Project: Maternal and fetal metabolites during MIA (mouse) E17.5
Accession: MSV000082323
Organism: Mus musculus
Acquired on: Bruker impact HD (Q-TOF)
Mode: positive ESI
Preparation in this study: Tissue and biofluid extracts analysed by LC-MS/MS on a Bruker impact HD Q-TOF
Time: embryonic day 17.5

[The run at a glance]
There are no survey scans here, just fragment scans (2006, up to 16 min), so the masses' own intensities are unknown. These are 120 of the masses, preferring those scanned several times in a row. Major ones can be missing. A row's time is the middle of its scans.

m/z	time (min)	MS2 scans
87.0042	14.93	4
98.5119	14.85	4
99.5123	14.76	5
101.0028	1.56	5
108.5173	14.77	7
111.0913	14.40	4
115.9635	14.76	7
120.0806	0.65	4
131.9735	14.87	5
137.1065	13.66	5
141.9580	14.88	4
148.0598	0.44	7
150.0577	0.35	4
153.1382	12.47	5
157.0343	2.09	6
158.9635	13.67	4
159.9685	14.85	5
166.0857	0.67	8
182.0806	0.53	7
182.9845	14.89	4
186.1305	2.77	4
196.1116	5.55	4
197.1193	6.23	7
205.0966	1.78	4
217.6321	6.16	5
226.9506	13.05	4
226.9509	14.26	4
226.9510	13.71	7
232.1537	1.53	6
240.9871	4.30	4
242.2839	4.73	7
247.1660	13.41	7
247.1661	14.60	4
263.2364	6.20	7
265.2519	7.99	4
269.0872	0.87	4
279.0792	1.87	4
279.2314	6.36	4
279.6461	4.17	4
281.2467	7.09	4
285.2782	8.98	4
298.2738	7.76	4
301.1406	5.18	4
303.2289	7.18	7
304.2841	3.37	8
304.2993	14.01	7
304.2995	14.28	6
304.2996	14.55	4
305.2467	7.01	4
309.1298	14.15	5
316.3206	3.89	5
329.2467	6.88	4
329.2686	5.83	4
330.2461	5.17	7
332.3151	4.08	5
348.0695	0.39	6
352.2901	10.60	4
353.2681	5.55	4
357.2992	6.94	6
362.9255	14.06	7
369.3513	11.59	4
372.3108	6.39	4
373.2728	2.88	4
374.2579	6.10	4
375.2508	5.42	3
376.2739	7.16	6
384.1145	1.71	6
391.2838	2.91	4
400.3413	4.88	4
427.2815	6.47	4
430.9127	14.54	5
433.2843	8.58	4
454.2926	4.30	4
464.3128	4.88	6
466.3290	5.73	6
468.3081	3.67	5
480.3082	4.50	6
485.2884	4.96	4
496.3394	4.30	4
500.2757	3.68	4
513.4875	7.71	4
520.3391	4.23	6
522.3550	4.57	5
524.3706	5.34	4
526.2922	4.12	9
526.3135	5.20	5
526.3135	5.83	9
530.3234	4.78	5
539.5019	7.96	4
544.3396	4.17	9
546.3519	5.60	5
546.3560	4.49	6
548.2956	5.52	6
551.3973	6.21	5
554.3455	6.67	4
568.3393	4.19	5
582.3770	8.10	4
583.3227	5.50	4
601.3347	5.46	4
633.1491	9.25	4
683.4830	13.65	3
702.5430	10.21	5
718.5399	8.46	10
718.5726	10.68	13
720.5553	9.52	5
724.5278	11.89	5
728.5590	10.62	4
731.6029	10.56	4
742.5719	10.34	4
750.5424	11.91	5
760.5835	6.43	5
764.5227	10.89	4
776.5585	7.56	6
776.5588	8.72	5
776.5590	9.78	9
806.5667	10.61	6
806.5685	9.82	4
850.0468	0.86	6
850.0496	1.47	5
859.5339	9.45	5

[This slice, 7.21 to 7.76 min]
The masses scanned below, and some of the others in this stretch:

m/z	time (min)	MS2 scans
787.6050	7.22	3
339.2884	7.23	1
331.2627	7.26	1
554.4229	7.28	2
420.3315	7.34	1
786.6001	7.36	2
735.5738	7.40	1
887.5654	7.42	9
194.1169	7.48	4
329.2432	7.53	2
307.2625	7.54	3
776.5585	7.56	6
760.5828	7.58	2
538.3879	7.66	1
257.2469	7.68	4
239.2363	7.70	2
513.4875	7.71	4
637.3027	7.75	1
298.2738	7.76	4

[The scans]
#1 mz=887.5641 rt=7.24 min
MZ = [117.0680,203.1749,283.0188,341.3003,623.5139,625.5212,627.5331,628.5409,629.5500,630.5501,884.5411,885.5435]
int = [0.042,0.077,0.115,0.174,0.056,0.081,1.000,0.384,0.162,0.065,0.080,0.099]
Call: C47H84O13P+; most likely C47H83O13P as [M+H]+. No structure assigned. (p = 0.94).
Assigned peaks: m/z 283.0188 C8H12O9P+; m/z 627.5331 C41H71O4+; m/z 628.5409 C41H72O4+•; m/z 629.5500 C41H73O4+

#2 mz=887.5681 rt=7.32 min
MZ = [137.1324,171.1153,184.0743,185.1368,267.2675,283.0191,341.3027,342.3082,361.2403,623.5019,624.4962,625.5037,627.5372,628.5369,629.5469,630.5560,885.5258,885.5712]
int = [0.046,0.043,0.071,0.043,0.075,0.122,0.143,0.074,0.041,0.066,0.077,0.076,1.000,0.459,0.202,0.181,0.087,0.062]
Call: Ion formula C47H84O13P+; adduct and structure open. (p = 0.99).
Assigned peaks: m/z 137.1324 C10H17+; m/z 171.1153 C13H15+; m/z 267.2675 C18H35O+; m/z 283.0191 C8H12O9P+; m/z 341.3027 C21H41O3+; m/z 625.5037 C37H69O7+; m/z 628.5369 C41H72O4+•; m/z 629.5469 C41H73O4+; m/z 630.5560 C41H74O4+•

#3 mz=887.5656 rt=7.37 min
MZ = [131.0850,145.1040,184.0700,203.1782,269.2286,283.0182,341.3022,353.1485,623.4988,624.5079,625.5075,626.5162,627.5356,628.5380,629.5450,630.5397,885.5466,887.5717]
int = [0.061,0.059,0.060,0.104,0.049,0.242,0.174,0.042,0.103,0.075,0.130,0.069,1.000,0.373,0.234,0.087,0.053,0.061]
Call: Likely the lipid PI 38:4 (C47H83O13P, [M+H]+). A better scan would help confirm this. (p = 0.77).
Assigned peaks: m/z 131.0850 C10H11+; m/z 203.1782 C15H23+; m/z 341.3022 C21H41O3+; m/z 353.1485 C18H26O5P+; m/z 627.5356 C41H71O4+; m/z 629.5450 C41H73O4+

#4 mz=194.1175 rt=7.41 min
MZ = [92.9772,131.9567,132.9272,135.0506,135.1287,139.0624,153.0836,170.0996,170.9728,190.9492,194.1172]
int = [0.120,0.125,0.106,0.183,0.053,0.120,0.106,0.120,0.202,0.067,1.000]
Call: Best ion formula, uncertain: C11H16NO2+. A better scan would help confirm this.

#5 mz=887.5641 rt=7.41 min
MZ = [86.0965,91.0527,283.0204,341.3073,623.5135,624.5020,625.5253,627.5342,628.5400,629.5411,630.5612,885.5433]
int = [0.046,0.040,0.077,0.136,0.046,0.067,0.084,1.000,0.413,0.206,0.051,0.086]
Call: Likely the lipid PI 38:4 (C47H83O13P, [M+H]+). (p = 0.82).
Assigned peaks: m/z 283.0204 C8H12O9P+; m/z 627.5342 C41H71O4+

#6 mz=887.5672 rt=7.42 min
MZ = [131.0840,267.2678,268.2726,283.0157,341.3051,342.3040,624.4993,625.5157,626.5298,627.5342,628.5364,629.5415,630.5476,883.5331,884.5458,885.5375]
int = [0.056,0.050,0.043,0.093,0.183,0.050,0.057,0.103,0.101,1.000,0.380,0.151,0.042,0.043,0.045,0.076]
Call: C47H84O13P+; most likely C47H83O13P as [M+H]+. No structure assigned. (p = 0.94).
Assigned peaks: m/z 131.0840 C10H11+; m/z 267.2678 C18H35O+; m/z 283.0157 C15H8O4P+; m/z 341.3051 C21H41O3+; m/z 627.5342 C41H71O4+

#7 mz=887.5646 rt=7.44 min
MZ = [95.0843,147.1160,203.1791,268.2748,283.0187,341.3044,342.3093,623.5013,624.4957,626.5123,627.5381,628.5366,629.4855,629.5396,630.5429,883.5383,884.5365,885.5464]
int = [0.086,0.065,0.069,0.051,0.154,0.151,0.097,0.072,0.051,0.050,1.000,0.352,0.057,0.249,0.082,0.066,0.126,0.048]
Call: Ion formula C47H84O13P+; adduct and structure open.

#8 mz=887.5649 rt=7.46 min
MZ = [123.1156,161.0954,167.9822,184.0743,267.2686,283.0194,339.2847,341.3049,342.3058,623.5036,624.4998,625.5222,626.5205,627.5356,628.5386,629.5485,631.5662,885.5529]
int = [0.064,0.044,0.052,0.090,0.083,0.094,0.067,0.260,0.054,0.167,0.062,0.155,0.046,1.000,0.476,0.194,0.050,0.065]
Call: C47H84O13P+; most likely C47H83O13P as [M+H]+. No structure assigned. (p = 0.93).
Assigned peaks: m/z 123.1156 C9H15+; m/z 161.0954 C11H13O+; m/z 267.2686 C18H35O+; m/z 283.0194 C8H12O9P+; m/z 341.3049 C21H41O3+; m/z 627.5356 C41H71O4+; m/z 629.5485 C41H73O4+; m/z 631.5662 C41H75O4+

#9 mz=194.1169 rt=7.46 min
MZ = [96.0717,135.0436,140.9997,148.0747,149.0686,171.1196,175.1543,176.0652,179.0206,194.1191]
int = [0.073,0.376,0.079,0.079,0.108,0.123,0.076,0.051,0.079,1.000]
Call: Mass differences fit C2H6O to 148.0747, C3H9N to 135.0436. Formula: undetermined. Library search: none.

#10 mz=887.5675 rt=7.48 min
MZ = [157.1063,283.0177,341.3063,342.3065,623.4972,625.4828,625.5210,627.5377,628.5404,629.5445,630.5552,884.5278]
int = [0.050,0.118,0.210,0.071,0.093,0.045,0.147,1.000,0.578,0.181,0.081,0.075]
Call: Best ion formula, uncertain: C47H84O13P+. A better scan would help confirm this.

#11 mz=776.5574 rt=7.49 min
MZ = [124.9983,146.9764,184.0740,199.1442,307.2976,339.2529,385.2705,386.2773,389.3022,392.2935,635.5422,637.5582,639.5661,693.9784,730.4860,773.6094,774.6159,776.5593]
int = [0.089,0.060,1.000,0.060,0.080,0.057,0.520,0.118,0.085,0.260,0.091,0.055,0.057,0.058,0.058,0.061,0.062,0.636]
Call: Ion formula C45H79NO7P+; adduct and structure open. (p = 0.91).
Assigned peaks: m/z 124.9983 C2H6O4P+; m/z 307.2976 C21H39O+; m/z 339.2529 C20H35O4+; m/z 389.3022 C25H41O3+; m/z 392.2935 C27H38NO+; m/z 639.5661 C43H75O3+; m/z 776.5593 C45H79NO7P+ (precursor)

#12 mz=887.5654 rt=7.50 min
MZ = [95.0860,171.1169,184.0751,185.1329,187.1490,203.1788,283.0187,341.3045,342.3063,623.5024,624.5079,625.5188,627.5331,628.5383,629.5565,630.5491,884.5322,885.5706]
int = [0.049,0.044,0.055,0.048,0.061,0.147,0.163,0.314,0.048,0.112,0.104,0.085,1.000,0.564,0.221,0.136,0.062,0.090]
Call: Likely the lipid PI 38:4 (C47H83O13P, [M+H]+). (p = 0.77).
Assigned peaks: m/z 95.0860 C7H11+; m/z 171.1169 C13H15+; m/z 185.1329 C14H17+; m/z 203.1788 C15H23+; m/z 283.0187 C8H12O9P+; m/z 341.3045 C21H41O3+; m/z 625.5188 C41H69O4+; m/z 627.5331 C41H71O4+; m/z 628.5383 C41H72O4+•

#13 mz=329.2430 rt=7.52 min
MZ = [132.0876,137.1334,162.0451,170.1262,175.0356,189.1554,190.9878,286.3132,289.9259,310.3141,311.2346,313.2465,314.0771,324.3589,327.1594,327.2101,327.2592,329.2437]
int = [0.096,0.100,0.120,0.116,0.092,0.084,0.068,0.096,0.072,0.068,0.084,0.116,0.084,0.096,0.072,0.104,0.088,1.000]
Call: Ion formula C20H34NaO2+; adduct and structure open. Another ion of the same compound would help confirm this.

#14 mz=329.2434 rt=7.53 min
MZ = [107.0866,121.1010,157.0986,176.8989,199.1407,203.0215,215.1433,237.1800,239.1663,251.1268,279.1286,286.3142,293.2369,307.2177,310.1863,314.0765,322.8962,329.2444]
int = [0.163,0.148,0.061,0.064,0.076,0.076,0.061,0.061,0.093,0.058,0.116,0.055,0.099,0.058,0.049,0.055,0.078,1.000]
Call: Ion formula C20H34NaO2+; adduct and structure open. Another ion of the same compound would help confirm this.

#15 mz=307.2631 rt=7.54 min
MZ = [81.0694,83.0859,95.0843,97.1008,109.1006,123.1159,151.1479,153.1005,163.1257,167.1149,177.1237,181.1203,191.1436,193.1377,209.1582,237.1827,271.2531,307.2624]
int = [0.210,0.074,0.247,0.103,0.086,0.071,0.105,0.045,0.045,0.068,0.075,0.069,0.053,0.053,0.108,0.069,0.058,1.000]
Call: Ion formula C20H35O2+; adduct and structure open.

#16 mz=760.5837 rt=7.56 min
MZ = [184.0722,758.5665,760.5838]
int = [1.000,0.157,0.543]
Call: Fragments are those of a phosphatidylcholine. Mass fits PC 34:1, C42H82NO8P, as [M+H]+.
Assigned peaks: m/z 184.0722 C5H15NO4P+; m/z 760.5838 C42H83NO8P+ (precursor)

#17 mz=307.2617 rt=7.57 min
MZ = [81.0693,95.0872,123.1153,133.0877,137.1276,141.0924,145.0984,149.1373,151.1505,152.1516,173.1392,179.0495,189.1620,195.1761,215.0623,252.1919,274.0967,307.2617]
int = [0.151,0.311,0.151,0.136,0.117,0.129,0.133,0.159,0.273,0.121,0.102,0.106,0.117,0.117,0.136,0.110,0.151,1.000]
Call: Ion formula C20H35O2+; adduct and structure open. A better scan would help confirm this. Some main peaks are unassigned, so the spectrum may be mixed.

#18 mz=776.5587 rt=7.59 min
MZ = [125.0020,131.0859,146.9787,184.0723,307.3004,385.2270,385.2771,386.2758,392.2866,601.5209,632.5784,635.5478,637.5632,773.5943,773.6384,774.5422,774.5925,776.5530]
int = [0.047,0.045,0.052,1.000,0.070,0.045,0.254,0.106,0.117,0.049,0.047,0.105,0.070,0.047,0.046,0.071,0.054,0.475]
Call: Ion formula C45H79NO7P+; adduct and structure open. (p = 1.00).
Assigned peaks: m/z 131.0859 C10H11+; m/z 184.0723 C5H15NO4P+; m/z 385.2771 C28H35N+•; m/z 635.5478 C40H76O3P+; m/z 776.5530 C45H79NO7P+ (precursor)

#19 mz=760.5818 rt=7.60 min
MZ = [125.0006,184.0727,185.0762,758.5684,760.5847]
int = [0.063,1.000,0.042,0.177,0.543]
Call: [M+H]+ of PC 34:1, C42H82NO8P (rule-based lipid annotation).
Assigned peaks: m/z 184.0727 C5H15NO4P+; m/z 760.5847 C42H83NO8P+ (precursor)

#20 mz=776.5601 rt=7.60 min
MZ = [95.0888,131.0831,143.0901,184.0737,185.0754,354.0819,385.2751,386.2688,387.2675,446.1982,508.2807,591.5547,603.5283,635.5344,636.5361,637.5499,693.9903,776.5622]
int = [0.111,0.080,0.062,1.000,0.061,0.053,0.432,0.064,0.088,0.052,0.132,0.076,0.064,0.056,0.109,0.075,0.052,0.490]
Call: Best ion formula, uncertain: C45H79NO7P+. (p = 0.87).
Assigned peaks: m/z 184.0737 C5H15NO4P+; m/z 385.2751 C28H35N+•; m/z 386.2688 C24H36NO3+; m/z 387.2675 C28H35O+; m/z 508.2807 C27H43NO6P+; m/z 637.5499 C43H73O3+; m/z 776.5622 C45H79NO7P+ (precursor)

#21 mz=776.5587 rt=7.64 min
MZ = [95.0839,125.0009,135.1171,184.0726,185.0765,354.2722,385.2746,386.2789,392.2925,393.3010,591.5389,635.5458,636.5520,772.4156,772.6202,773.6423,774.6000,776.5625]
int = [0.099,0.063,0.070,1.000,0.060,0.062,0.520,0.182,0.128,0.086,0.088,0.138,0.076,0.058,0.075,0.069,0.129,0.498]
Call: Ion formula C45H79NO7P+; adduct and structure open. (p = 0.97). Likely class: Glycerophospholipids.
Assigned peaks: m/z 135.1171 C10H15+; m/z 184.0726 C5H15NO4P+; m/z 776.5625 C45H79NO7P+ (precursor)

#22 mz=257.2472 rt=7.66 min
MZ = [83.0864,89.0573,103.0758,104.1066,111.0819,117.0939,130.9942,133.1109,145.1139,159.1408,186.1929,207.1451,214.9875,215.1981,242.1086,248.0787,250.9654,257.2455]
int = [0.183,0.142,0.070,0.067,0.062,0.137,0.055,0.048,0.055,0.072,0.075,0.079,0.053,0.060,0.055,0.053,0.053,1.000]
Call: Ion formula C16H33O2+; adduct and structure open. A better scan would help confirm this.

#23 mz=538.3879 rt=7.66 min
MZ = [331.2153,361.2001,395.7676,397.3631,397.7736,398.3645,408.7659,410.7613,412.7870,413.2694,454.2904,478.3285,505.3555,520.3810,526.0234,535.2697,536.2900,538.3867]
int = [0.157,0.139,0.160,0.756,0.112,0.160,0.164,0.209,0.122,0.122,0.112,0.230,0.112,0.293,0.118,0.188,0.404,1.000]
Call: LPE 22:0, C27H56NO7P, [M+H]+; lysophosphatidylethanolamine by its class-specific fragments. Branching and the place of the chain on the backbone are not determined.
Assigned peaks: m/z 454.2904 C21H45NO7P+ loss of C6H12; m/z 478.3285 C24H49NO6P+ loss of C3H8O; m/z 538.3867 C27H57NO7P+ (precursor)

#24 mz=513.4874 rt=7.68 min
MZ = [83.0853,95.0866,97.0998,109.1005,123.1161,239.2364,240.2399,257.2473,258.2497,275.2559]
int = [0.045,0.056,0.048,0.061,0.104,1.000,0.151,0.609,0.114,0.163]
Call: Ion formula C32H65O4+; adduct and structure open. (p = 1.00).
Assigned peaks: m/z 83.0853 C6H11+; m/z 109.1005 C8H13+; m/z 123.1161 C9H15+; m/z 239.2364 C16H31O+; m/z 257.2473 C16H33O2+; m/z 275.2559 C16H35O3+

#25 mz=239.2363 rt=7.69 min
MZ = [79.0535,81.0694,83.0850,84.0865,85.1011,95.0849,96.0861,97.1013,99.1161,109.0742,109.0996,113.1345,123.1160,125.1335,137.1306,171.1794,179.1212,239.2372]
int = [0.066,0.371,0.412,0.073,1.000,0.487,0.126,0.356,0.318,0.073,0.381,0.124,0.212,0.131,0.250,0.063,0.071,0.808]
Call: Ion formula C16H31O+; adduct and structure open. May be an in-source fragment. (p = 1.00).
Assigned peaks: m/z 79.0535 C6H7+; m/z 81.0694 C6H9+; m/z 83.0850 C6H11+; m/z 85.1011 C6H13+; m/z 95.0849 C7H11+; m/z 97.1013 C7H13+; m/z 99.1161 C7H15+; m/z 123.1160 C9H15+; m/z 239.2372 C16H31O+ (precursor)

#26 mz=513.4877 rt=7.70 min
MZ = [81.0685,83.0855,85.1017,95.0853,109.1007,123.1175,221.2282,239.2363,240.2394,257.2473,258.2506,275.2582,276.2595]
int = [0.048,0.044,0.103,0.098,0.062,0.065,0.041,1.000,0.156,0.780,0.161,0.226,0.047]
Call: Ion formula C32H65O4+; adduct and structure open. (p = 1.00). Likely class: Fatty Acyls.
Assigned peaks: m/z 83.0855 C6H11+; m/z 85.1017 C6H13+; m/z 95.0853 C7H11+; m/z 109.1007 C8H13+; m/z 239.2363 C16H31O+; m/z 257.2473 C16H33O2+; m/z 275.2582 C16H35O3+

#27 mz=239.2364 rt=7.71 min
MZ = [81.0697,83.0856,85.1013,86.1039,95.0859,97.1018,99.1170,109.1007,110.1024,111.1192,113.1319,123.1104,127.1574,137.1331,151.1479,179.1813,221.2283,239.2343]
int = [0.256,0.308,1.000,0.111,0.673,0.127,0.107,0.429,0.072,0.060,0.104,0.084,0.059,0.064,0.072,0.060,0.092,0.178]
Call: Ion formula C16H31O+; adduct and structure open. May be an in-source fragment. (p = 1.00).
Assigned peaks: m/z 81.0697 C6H9+; m/z 83.0856 C6H11+; m/z 85.1013 C6H13+; m/z 95.0859 C7H11+; m/z 97.1018 C7H13+; m/z 99.1170 C7H15+; m/z 109.1007 C8H13+; m/z 113.1319 C8H17+; m/z 151.1479 C11H19+ loss of C5H12O; m/z 239.2343 C16H31O+ (precursor)

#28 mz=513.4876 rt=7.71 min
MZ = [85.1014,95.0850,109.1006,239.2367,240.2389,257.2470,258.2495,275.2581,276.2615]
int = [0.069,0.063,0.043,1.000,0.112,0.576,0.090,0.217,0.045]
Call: Ion formula C32H65O4+; adduct and structure open. (p = 1.00).
Assigned peaks: m/z 85.1014 C6H13+; m/z 95.0850 C7H11+; m/z 109.1006 C8H13+; m/z 239.2367 C16H31O+; m/z 257.2470 C16H33O2+; m/z 275.2581 C16H35O3+

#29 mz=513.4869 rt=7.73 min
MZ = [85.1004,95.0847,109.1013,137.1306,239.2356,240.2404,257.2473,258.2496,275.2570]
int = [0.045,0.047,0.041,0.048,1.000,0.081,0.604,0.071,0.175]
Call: Ion formula C32H65O4+; adduct and structure open. (p = 1.00).
Assigned peaks: m/z 85.1004 C6H13+; m/z 95.0847 C7H11+; m/z 109.1013 C8H13+; m/z 239.2356 C16H31O+; m/z 257.2473 C16H33O2+; m/z 275.2570 C16H35O3+

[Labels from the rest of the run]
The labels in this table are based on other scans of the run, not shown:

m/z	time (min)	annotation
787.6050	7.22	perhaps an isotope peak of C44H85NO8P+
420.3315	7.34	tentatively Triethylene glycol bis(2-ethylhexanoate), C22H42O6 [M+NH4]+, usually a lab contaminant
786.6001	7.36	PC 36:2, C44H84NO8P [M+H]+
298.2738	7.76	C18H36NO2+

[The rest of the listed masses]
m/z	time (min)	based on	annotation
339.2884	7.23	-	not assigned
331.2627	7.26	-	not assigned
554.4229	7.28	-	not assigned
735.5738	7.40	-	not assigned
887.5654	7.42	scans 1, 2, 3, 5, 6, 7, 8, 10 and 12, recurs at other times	likely PI 38:4, C47H83O13P [M+H]+ (perhaps background, or a peak's tail)
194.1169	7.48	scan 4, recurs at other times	tentatively C11H16NO2+ (perhaps background, or a peak's tail)
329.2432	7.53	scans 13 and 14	probably C20H34NaO2+
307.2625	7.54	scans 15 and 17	probably C20H35O2+
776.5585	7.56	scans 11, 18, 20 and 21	C45H79NO7P+
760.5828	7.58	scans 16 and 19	PC 34:1, C42H82NO8P [M+H]+
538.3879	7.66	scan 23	LPE 22:0, C27H56NO7P [M+H]+
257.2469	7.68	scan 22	probably C16H33O2+
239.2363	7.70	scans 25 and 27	C16H31O+
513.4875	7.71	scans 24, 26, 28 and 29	C32H65O4+
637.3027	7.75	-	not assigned